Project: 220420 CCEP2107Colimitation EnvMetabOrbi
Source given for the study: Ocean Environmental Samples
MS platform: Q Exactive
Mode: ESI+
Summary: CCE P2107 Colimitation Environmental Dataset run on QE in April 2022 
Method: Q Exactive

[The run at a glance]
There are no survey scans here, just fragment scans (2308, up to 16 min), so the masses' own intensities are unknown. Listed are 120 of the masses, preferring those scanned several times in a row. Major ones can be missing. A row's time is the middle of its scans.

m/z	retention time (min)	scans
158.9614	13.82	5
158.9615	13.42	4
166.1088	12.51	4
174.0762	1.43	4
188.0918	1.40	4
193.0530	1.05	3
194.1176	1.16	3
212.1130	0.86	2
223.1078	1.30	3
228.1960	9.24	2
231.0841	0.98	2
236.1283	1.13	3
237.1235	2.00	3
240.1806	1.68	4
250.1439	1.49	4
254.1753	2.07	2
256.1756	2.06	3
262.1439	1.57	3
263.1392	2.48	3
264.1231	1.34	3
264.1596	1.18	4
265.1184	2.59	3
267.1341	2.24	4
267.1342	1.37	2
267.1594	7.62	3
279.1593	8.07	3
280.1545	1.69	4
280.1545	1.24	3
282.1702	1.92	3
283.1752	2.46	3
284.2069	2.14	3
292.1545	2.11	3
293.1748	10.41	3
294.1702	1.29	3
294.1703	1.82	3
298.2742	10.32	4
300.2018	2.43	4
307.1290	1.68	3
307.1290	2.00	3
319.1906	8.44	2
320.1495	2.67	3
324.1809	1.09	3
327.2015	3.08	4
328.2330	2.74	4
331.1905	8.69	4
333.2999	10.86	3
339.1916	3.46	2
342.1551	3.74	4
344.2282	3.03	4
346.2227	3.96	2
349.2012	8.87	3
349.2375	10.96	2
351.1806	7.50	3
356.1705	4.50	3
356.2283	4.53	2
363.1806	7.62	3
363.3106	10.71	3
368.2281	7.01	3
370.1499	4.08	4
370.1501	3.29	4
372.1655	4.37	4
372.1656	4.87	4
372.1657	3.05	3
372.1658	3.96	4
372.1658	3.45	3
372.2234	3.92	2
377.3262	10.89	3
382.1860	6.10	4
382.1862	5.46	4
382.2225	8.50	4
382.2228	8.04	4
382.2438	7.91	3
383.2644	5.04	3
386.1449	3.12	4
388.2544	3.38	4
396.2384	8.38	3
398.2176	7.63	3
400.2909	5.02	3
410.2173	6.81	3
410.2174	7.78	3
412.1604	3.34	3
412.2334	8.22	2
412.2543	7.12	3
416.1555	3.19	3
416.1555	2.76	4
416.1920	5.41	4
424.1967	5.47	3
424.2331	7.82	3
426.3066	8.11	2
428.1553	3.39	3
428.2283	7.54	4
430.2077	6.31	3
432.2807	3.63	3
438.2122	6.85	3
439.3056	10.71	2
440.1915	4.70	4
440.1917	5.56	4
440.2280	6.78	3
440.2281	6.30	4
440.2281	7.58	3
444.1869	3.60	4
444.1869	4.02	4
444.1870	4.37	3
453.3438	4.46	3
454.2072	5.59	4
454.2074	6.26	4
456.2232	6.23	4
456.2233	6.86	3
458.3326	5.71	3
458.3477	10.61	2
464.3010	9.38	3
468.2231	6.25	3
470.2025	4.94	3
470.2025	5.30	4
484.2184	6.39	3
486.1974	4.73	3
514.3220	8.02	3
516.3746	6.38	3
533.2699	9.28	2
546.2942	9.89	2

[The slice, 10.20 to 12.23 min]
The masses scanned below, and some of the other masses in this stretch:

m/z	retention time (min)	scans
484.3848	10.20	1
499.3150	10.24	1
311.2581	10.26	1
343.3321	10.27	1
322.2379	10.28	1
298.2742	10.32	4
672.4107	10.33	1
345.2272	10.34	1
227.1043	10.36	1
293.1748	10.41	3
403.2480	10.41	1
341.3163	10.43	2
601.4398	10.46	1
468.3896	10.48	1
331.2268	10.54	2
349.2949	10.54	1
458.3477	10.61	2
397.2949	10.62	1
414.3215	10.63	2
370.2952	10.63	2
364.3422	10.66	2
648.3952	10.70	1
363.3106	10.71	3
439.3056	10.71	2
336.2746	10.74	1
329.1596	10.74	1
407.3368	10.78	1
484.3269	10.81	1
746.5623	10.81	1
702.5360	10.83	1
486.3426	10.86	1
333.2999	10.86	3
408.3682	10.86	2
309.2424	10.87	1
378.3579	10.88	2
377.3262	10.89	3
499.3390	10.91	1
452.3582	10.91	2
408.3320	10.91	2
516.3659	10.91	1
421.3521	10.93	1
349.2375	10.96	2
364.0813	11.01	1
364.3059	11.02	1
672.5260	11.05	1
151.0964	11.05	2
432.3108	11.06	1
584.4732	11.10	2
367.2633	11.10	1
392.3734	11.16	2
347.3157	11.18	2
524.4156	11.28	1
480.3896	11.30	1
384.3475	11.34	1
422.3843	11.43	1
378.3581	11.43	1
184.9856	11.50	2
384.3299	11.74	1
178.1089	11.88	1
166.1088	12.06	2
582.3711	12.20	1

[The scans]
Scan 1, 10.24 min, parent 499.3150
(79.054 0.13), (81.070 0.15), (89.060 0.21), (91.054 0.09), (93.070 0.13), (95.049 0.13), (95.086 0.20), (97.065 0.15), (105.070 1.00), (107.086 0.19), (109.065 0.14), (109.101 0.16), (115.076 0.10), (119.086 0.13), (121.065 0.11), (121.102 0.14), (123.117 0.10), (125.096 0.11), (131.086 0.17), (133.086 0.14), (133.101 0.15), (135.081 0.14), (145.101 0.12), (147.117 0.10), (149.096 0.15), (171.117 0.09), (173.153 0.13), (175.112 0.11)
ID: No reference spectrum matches. Formula candidates: C22H48N2O8P+ 0.39. Fragments with one fitting formula: 173.153 C10H21O2+, 171.117 C13H15+, 149.096 C10H13O+, 147.117 C11H15+, 145.101 C11H13+, 135.081 C9H11O+, 133.101 C10H13+, 133.086 C6H13O3+, 131.086 C10H11+, 125.096 C8H13O+, 123.117 C9H15+, 121.102 C9H13+, 121.065 C8H9O+, 119.086 C9H11+, 115.076 C6H11O2+, 109.101 C8H13+, 109.065 C7H9O+, 107.086 C8H11+, 105.070 C8H9+, 97.065 C6H9O+, 95.086 C7H11+, 95.049 C6H7O+, 93.070 C7H9+, 91.054 C7H7+, 89.060 C4H9O2+, 81.070 C6H9+, 79.054 C6H7+.

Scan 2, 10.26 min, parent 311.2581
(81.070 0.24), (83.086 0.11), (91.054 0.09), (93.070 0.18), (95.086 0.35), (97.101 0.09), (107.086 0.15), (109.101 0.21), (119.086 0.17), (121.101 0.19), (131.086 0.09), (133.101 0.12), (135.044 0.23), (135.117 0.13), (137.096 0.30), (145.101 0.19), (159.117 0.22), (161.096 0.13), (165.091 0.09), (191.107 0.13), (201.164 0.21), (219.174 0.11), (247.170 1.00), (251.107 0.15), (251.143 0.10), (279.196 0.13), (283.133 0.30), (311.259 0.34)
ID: Tentative composition C19H35O3+.
Candidates for C19H34O3 [M+H]+, with the chance of each:
S-Methoprene, COC(C)(C)CCCC(C)CC=CC(C)=CC(=O)OC(C)C 24%
CCCOC(=O)C=C(C)C=CCC(C)CCCC(C)(C)OC 3%
something else 73%
Fragment ions:
311.259 = C19H35O3+ (precursor)
165.091 = C10H13O2+
161.096 = C11H13O+
159.117 = C12H15+
145.101 = C11H13+
137.096 = C9H13O+
135.117 = C10H15+
133.101 = C10H13+
131.086 = C10H11+
121.101 = C9H13+
119.086 = C9H11+
109.101 = C8H13+
107.086 = C8H11+
97.101 = C7H13+
95.086 = C7H11+
93.070 = C7H9+
91.054 = C7H7+
83.086 = C6H11+
81.070 = C6H9+

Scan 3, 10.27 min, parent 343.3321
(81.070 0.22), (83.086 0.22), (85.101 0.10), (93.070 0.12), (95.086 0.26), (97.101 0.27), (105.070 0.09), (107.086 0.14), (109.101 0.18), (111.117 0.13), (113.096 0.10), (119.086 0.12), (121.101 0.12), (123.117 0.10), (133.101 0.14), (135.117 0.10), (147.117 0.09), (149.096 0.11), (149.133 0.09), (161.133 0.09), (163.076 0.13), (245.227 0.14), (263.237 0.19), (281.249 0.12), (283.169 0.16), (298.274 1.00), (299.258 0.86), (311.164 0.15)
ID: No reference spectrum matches. No confident formula. Precursor loses C2H7N to 298.274. Fragments with one fitting formula: 135.117 C10H15+, 133.101 C10H13+, 123.117 C9H15+, 121.101 C9H13+, 119.086 C9H11+, 113.096 C7H13O+, 111.117 C8H15+, 109.101 C8H13+, 107.086 C8H11+, 105.070 C8H9+, 97.101 C7H13+, 95.086 C7H11+, 93.070 C7H9+, 85.101 C6H13+, 83.086 C6H11+, 81.070 C6H9+.

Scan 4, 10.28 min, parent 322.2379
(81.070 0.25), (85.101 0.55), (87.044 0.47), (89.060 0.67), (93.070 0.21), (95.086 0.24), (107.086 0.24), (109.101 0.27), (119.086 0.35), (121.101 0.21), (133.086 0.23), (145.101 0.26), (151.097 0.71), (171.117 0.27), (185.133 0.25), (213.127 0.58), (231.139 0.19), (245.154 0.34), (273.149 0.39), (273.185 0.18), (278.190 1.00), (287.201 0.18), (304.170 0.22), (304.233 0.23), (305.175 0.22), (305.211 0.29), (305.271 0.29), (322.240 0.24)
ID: C19H32NO3+; most likely C19H28O3 as [M+NH4]+. No structure assigned.
Fragment ions:
322.240 = C19H32NO3+ (precursor)
305.211 = C19H29O3+ (NH3 lost)
287.201 = C19H27O2+ (H2O + NH3 lost)
273.185 = C18H25O2+
245.154 = C16H21O2+
171.117 = C13H15+
145.101 = C11H13+
121.101 = C9H13+
119.086 = C9H11+
109.101 = C8H13+
107.086 = C8H11+
95.086 = C7H11+
93.070 = C7H9+
87.044 = C4H7O2+
85.101 = C6H13+
81.070 = C6H9+

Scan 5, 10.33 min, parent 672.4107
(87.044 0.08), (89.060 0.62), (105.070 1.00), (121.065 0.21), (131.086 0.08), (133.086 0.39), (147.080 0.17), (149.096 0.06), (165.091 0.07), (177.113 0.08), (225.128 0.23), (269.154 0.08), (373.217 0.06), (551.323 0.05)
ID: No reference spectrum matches. Formula candidates: C38H58NO9+ 0.76. Under C38H58NO9+: assigned ions: 551.323 C30H47O9+, 269.154 C18H21O2+, 225.128 C16H17O+, 165.091 C10H13O2+, 149.096 C10H13O+, 147.080 C10H11O+, 131.086 C10H11+, 121.065 C8H9O+, 105.070 C8H9+, 87.044 C4H7O2+.

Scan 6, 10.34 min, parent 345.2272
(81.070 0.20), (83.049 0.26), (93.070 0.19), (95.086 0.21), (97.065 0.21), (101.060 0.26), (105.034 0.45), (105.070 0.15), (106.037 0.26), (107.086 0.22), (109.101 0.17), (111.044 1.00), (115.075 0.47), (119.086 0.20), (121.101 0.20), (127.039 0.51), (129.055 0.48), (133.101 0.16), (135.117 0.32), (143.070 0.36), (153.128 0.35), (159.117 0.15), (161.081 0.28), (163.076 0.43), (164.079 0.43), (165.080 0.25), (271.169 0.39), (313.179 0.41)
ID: C18H33O6+; most likely C18H32O6 as [M+H]+. No structure assigned. Likely class: Fatty Acyls.
Fragment ions:
163.076 = C10H11O2+
161.081 = C7H13O4+
159.117 = C12H15+
153.128 = C10H17O+
143.070 = C7H11O3+
135.117 = C10H15+
133.101 = C10H13+
129.055 = C6H9O3+
127.039 = C6H7O3+
121.101 = C9H13+
119.086 = C9H11+
115.075 = C6H11O2+
111.044 = C6H7O2+
109.101 = C8H13+
107.086 = C8H11+
105.070 = C8H9+
105.034 = C7H5O+
101.060 = C5H9O2+
97.065 = C6H9O+
95.086 = C7H11+
93.070 = C7H9+
83.049 = C5H7O+
81.070 = C6H9+

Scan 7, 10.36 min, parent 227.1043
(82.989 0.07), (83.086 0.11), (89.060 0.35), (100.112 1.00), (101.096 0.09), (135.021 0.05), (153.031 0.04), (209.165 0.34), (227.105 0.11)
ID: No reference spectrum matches. No confident formula. Fragments with one fitting formula: 101.096 C6H13O+, 100.112 C6H14N+, 89.060 C4H9O2+, 83.086 C6H11+.

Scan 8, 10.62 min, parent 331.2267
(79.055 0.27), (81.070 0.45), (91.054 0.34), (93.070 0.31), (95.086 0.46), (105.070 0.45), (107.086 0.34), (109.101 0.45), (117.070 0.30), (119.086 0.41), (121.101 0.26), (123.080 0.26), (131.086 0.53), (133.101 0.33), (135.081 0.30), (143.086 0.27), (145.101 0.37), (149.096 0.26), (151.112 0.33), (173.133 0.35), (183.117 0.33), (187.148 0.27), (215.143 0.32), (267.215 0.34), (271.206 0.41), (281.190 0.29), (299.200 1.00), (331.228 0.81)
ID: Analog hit: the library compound | CC1(C(=O)O)CCCC2(C)C1CCC13CC(CCC21)C1(CO)OC31 | [M+H-H2O]+ | delta +14.0157 | +CH2. 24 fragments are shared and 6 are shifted. Ion formula C21H31O3+. The formula is firmer than the structure.
Fragment ions:
331.228 = C21H31O3+ (precursor)
299.200 = C20H27O2+ (CH4O lost)
281.190 = C20H25O+
271.206 = C19H27O+ (C2H4O2 lost)
187.148 = C14H19+
183.117 = C14H15+
173.133 = C13H17+
145.101 = C11H13+
143.086 = C11H11+
133.101 = C10H13+
131.086 = C10H11+
121.101 = C9H13+
119.086 = C9H11+
117.070 = C9H9+
109.101 = C8H13+
107.086 = C8H11+
105.070 = C8H9+
95.086 = C7H11+
93.070 = C7H9+
91.054 = C7H7+
81.070 = C6H9+
79.055 = C6H7+

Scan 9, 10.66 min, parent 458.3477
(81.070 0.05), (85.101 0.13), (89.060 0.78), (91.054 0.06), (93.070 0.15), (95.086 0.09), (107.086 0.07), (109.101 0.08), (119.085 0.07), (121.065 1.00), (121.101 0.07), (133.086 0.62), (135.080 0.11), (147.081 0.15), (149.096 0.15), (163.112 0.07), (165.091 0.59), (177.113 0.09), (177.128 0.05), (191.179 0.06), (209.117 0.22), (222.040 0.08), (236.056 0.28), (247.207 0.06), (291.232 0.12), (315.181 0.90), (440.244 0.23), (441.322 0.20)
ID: Composition C25H48NO6+; not identified further.
Fragment ions:
441.322 = C25H45O6+ (NH3 lost)
315.181 = C16H27O6+
247.207 = C17H27O+
209.117 = C12H17O3+
191.179 = C14H23+
177.128 = C12H17O+
165.091 = C10H13O2+
163.112 = C11H15O+
149.096 = C10H13O+
147.081 = C10H11O+
135.080 = C9H11O+
121.101 = C9H13+
121.065 = C8H9O+
119.085 = C9H11+
109.101 = C8H13+
107.086 = C8H11+
95.086 = C7H11+
93.070 = C7H9+
91.054 = C7H7+
85.101 = C6H13+
81.070 = C6H9+

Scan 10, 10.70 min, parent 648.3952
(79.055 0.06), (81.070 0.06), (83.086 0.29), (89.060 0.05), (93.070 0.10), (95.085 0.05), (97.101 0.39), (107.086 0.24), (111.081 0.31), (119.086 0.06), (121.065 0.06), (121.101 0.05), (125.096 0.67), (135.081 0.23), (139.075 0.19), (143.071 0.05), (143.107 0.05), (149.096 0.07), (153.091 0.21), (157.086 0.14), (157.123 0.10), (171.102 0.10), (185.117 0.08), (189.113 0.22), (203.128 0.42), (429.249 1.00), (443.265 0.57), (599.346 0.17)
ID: C32H58NO12+; most likely C32H54O12 as [M+NH4]+. No structure assigned.
Fragment ions:
443.265 = C23H39O8+
429.249 = C22H37O8+
203.128 = C10H19O4+
189.113 = C9H17O4+
185.117 = C10H17O3+
171.102 = C9H15O3+
157.123 = C9H17O2+
157.086 = C8H13O3+
153.091 = C9H13O2+
149.096 = C10H13O+
143.107 = C8H15O2+
143.071 = C7H11O3+
139.075 = C8H11O2+
135.081 = C9H11O+
125.096 = C8H13O+
121.101 = C9H13+
121.065 = C8H9O+
119.086 = C9H11+
111.081 = C7H11O+
107.086 = C8H11+
97.101 = C7H13+
95.085 = C7H11+
93.070 = C7H9+
89.060 = C4H9O2+
83.086 = C6H11+
81.070 = C6H9+
79.055 = C6H7+

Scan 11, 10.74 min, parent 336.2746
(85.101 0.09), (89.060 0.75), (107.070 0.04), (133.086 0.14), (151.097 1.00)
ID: Composition C17H38NO5+; not identified further.
Fragment ions:
151.097 = C6H15O4+
107.070 = C4H11O3+
85.101 = C6H13+

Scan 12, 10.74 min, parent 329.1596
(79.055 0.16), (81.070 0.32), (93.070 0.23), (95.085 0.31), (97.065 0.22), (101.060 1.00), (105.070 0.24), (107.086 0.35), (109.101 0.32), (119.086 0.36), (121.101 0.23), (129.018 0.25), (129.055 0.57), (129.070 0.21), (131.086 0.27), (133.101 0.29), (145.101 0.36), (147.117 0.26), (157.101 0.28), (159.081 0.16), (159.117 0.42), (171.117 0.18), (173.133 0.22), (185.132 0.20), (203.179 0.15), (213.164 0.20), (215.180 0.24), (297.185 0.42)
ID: Composition C16H25O7+; not identified further.
Fragment ions:
185.132 = C14H17+
173.133 = C13H17+
171.117 = C13H15+
159.117 = C12H15+
159.081 = C11H11O+
157.101 = C12H13+
147.117 = C11H15+
145.101 = C11H13+
133.101 = C10H13+
131.086 = C10H11+
129.070 = C10H9+
129.055 = C6H9O3+
129.018 = C5H5O4+
121.101 = C9H13+
119.086 = C9H11+
109.101 = C8H13+
107.086 = C8H11+
105.070 = C8H9+
101.060 = C5H9O2+
97.065 = C6H9O+
95.085 = C7H11+
93.070 = C7H9+
81.070 = C6H9+
79.055 = C6H7+

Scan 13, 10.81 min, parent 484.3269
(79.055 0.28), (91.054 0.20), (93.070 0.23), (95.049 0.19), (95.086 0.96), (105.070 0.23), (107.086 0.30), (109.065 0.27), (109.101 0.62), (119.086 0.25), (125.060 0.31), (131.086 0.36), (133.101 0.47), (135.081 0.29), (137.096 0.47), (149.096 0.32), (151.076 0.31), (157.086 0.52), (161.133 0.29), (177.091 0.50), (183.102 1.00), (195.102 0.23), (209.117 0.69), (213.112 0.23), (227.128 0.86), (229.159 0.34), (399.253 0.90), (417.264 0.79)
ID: Composition C26H46NO7+; not identified further.
Fragment ions:
417.264 = C25H37O5+
399.253 = C25H35O4+
229.159 = C16H21O+
227.128 = C12H19O4+
213.112 = C11H17O4+
209.117 = C12H17O3+
195.102 = C11H15O3+
183.102 = C10H15O3+
177.091 = C11H13O2+
161.133 = C12H17+
157.086 = C8H13O3+
151.076 = C9H11O2+
149.096 = C10H13O+
137.096 = C9H13O+
135.081 = C9H11O+
133.101 = C10H13+
131.086 = C10H11+
125.060 = C7H9O2+
119.086 = C9H11+
109.101 = C8H13+
109.065 = C7H9O+
107.086 = C8H11+
105.070 = C8H9+
95.086 = C7H11+
95.049 = C6H7O+
93.070 = C7H9+
91.054 = C7H7+
79.055 = C6H7+

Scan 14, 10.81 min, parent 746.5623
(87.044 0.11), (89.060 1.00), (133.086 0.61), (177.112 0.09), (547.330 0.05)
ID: C37H80NO13+; most likely C37H76O13 as [M+NH4]+. No structure assigned.
Candidates for C37H76O13 [M+NH4]+, with the chance of each:
CCCCCCCCCCCCCOCCOCCOCCOCCOCCOCCOCCOCCOCCOCCOCCOCCO 46%
CC(C)CCCCCCCCCCOCCOCCOCCOCCOCCOCCOCCOCCOCCOCCOCCOCCO 4%
something else 50%
Fragment ions:
177.112 = C8H17O4+
133.086 = C6H13O3+
89.060 = C4H9O2+
87.044 = C4H7O2+

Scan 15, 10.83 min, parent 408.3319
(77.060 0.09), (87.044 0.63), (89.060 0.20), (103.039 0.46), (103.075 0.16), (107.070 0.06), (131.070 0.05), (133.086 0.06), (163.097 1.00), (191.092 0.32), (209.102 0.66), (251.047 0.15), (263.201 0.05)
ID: C21H46NO6+; most likely C21H42O6 as [M+NH4]+. No structure assigned.
Fragment ions:
209.102 = C8H17O6+
191.092 = C8H15O5+
163.097 = C7H15O4+
131.070 = C6H11O3+
107.070 = C4H11O3+
103.075 = C5H11O2+
103.039 = C4H7O3+
87.044 = C4H7O2+
77.060 = C3H9O2+

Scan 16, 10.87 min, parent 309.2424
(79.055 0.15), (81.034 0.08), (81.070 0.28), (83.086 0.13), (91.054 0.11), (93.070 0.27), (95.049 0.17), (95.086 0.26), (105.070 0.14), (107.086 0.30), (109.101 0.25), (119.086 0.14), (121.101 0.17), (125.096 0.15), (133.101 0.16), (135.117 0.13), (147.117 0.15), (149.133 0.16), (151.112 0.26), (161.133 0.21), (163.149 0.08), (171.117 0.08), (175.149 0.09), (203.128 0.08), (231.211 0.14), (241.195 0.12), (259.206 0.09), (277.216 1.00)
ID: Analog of FA 18:3;O; mass difference +14.0157, +CH2. 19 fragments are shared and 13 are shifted. Ion C19H33O3+, neutral C19H32O3. Treat the relationship as a lead only.
Fragment ions:
277.216 = C18H29O2+ (CH4O lost)
259.206 = C18H27O+
175.149 = C13H19+
163.149 = C12H19+
161.133 = C12H17+
151.112 = C10H15O+
149.133 = C11H17+
147.117 = C11H15+
135.117 = C10H15+
133.101 = C10H13+
125.096 = C8H13O+
121.101 = C9H13+
119.086 = C9H11+
109.101 = C8H13+
107.086 = C8H11+
105.070 = C8H9+
95.086 = C7H11+
95.049 = C6H7O+
93.070 = C7H9+
91.054 = C7H7+
83.086 = C6H11+
81.070 = C6H9+
81.034 = C5H5O+
79.055 = C6H7+

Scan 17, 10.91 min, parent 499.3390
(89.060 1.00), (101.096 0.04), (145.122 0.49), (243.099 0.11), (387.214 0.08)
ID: C24H52O8P+; most likely C24H51O8P as [M+H]+. No structure assigned.
Fragment ions:
387.214 = C16H36O8P+
243.099 = C8H20O6P+
145.122 = C8H17O2+
101.096 = C6H13O+
89.060 = C4H9O2+

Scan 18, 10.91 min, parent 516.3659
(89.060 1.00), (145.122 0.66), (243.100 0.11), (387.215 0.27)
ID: Elutes with scan 17, and the two masses fit one molecule, C24H51O8P, as [M+H]+ there and [M+NH4]+ here. So this ion is probably C24H55NO8P+.
Fragment ions:
387.215 = C16H36O8P+
243.100 = C8H20O6P+
145.122 = C8H17O2+
89.060 = C4H9O2+

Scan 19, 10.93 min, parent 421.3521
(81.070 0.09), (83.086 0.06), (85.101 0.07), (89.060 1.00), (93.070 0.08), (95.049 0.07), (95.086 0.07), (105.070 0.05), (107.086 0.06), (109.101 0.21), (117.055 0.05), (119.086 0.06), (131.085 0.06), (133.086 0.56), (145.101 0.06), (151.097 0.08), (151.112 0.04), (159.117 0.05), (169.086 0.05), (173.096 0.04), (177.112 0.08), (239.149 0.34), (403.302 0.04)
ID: C23H49O6+; most likely C23H48O6 as [M+H]+. No structure assigned.
Fragment ions:
239.149 = C10H23O6+
169.086 = C9H13O3+
159.117 = C12H15+
151.112 = C10H15O+
151.097 = C6H15O4+
145.101 = C11H13+
131.085 = C10H11+
119.086 = C9H11+
117.055 = C5H9O3+
109.101 = C8H13+
107.086 = C8H11+
105.070 = C8H9+
95.086 = C7H11+
95.049 = C6H7O+
93.070 = C7H9+
85.101 = C6H13+
83.086 = C6H11+
81.070 = C6H9+

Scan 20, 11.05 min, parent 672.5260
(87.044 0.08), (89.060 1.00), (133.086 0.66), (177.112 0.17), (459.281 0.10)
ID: C34H74NO11+; most likely C34H70O11 as [M+NH4]+. No structure assigned. Likely class: Organooxygen compounds.
Candidates for C34H70O11 [M+NH4]+, with the chance of each:
CCCCCCCCCCCCCCOCCOCCOCCOCCOCCOCCOCCOCCOCCOCCO 28%
CCCCCCCCCCCCC(C)OCCOCCOCCOCCOCCOCCOCCOCCOCCOCCO (in silico) 5%
something else 67%
Fragment ions:
459.281 = C20H43O11+
177.112 = C8H17O4+
133.086 = C6H13O3+
89.060 = C4H9O2+
87.044 = C4H7O2+

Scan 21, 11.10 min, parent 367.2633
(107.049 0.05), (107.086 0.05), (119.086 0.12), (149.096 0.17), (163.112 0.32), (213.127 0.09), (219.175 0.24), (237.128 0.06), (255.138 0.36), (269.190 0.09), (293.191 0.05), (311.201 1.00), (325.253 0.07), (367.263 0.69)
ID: Composition C25H35O2+; not identified further.
Fragment ions:
367.263 = C25H35O2+ (precursor)
325.253 = C23H33O+ (C2H2O lost)
311.201 = C21H27O2+ (C4H8 lost)
293.191 = C21H25O+ (C4H10O lost)
269.190 = C19H25O+ (C6H10O lost)
255.138 = C17H19O2+
237.128 = C17H17O+
219.175 = C15H23O+
213.127 = C15H17O+
163.112 = C11H15O+
149.096 = C10H13O+
119.086 = C9H11+
107.086 = C8H11+
107.049 = C7H7O+

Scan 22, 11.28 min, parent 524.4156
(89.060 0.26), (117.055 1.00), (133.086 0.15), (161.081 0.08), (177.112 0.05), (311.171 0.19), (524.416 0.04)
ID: C27H58NO8+; most likely C27H54O8 as [M+NH4]+. No structure assigned. Likely class: Carboxylic acids and derivatives.
Candidates for C27H54O8 [M+NH4]+, with the chance of each:
CCCCCCCCCCCCCCOCCOCCOCCOCCOCCOCC(=O)OC (in silico) 23%
something else 77%
Fragment ions:
524.416 = C27H58NO8+ (precursor)
311.171 = C13H27O8+
161.081 = C7H13O4+
117.055 = C5H9O3+

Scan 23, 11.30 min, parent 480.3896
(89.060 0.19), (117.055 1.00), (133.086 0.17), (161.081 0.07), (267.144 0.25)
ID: C25H54NO7+; most likely C25H50O7 as [M+NH4]+. No structure assigned. Likely class: Carboxylic acids and derivatives.
Candidates for C25H50O7 [M+NH4]+, with the chance of each:
CCCCCCCCCCCCCCOCCOCCOCCOCCOCC(=O)OC (in silico) 22%
something else 78%
Fragment ions:
267.144 = C11H23O7+
161.081 = C7H13O4+
117.055 = C5H9O3+

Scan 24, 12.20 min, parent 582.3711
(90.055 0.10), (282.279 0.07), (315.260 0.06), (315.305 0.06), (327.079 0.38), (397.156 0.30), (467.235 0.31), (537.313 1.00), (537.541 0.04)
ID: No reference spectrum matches. No confident formula. Precursor loses C2H7N to 537.313. Fragments with one fitting formula: 90.055 C3H8NO2+.

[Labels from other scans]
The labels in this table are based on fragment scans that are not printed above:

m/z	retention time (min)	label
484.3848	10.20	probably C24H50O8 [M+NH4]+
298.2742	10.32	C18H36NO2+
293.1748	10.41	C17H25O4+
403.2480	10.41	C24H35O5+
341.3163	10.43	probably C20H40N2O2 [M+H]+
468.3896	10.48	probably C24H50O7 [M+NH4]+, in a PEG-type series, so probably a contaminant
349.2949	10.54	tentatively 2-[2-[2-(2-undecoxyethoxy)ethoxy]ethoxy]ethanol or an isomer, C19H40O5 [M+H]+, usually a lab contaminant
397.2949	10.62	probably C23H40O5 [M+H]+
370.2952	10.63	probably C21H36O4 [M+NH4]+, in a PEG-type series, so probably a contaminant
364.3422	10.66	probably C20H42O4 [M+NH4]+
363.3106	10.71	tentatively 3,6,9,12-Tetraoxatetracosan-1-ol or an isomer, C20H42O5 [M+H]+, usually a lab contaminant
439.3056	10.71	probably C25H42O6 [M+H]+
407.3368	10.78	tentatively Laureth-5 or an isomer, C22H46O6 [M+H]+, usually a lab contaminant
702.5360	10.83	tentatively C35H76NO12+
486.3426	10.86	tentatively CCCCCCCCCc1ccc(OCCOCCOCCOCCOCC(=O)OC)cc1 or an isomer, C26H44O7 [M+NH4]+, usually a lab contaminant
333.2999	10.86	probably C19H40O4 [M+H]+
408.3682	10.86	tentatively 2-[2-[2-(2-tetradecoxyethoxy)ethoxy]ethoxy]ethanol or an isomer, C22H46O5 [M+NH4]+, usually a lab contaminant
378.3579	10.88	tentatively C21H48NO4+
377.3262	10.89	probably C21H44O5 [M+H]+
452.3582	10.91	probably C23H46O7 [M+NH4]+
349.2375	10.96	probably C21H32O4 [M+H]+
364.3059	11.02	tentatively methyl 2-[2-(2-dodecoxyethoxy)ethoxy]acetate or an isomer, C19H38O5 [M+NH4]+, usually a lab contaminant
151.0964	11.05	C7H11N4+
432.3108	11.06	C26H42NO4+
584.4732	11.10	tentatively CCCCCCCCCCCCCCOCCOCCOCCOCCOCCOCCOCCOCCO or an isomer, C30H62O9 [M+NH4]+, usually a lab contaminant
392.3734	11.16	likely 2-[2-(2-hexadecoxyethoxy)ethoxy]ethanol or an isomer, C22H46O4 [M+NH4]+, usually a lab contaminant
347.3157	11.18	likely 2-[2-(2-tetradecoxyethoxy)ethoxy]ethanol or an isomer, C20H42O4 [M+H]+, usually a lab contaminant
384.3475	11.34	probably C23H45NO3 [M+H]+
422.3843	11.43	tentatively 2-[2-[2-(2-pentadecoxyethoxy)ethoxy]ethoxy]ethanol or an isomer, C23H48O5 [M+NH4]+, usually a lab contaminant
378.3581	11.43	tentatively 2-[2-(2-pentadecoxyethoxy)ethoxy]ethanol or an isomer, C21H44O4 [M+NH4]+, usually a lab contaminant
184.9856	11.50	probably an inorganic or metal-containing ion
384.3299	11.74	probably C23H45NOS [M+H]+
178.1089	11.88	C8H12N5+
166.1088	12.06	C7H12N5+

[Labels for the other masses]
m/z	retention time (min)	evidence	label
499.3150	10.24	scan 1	unknown
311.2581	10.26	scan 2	tentatively C19H35O3+
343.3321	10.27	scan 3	unknown
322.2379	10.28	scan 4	probably C19H28O3 [M+NH4]+
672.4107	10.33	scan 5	unknown
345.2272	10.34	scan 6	probably C18H32O6 [M+H]+
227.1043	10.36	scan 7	unknown
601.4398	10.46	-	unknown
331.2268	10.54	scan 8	C21H31O3+
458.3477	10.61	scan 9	C25H48NO6+, in a PEG-type series, so probably a contaminant
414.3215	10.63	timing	probably [M+NH4]+ of the molecule that gives 397.2949 (C23H40O5)
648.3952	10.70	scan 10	probably C32H54O12 [M+NH4]+
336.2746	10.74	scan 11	C17H38NO5+
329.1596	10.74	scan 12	C16H25O7+
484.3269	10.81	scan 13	C26H46NO7+
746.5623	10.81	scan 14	probably C37H76O13 [M+NH4]+
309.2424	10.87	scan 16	C19H33O3+
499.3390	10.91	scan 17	probably C24H51O8P [M+H]+
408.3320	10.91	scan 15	probably C21H42O6 [M+NH4]+
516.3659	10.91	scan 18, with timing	probably [M+NH4]+ of the molecule that gives 499.3390 (C24H51O8P)
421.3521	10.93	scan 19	probably C23H48O6 [M+H]+
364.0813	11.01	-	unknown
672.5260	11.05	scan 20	probably C34H70O11 [M+NH4]+
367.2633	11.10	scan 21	C25H35O2+
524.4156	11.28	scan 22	probably C27H54O8 [M+NH4]+
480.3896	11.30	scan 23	probably C25H50O7 [M+NH4]+
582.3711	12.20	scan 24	unknown

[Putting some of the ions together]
- At 10.62 min, 2 masses probably come from one molecule, C23H40O5: 397.2949 [M+H]+ and 414.3215 [M+NH4]+.
- At 10.91 min, 2 masses probably come from one molecule, C24H51O8P: 499.3390 [M+H]+ and 516.3659 [M+NH4]+.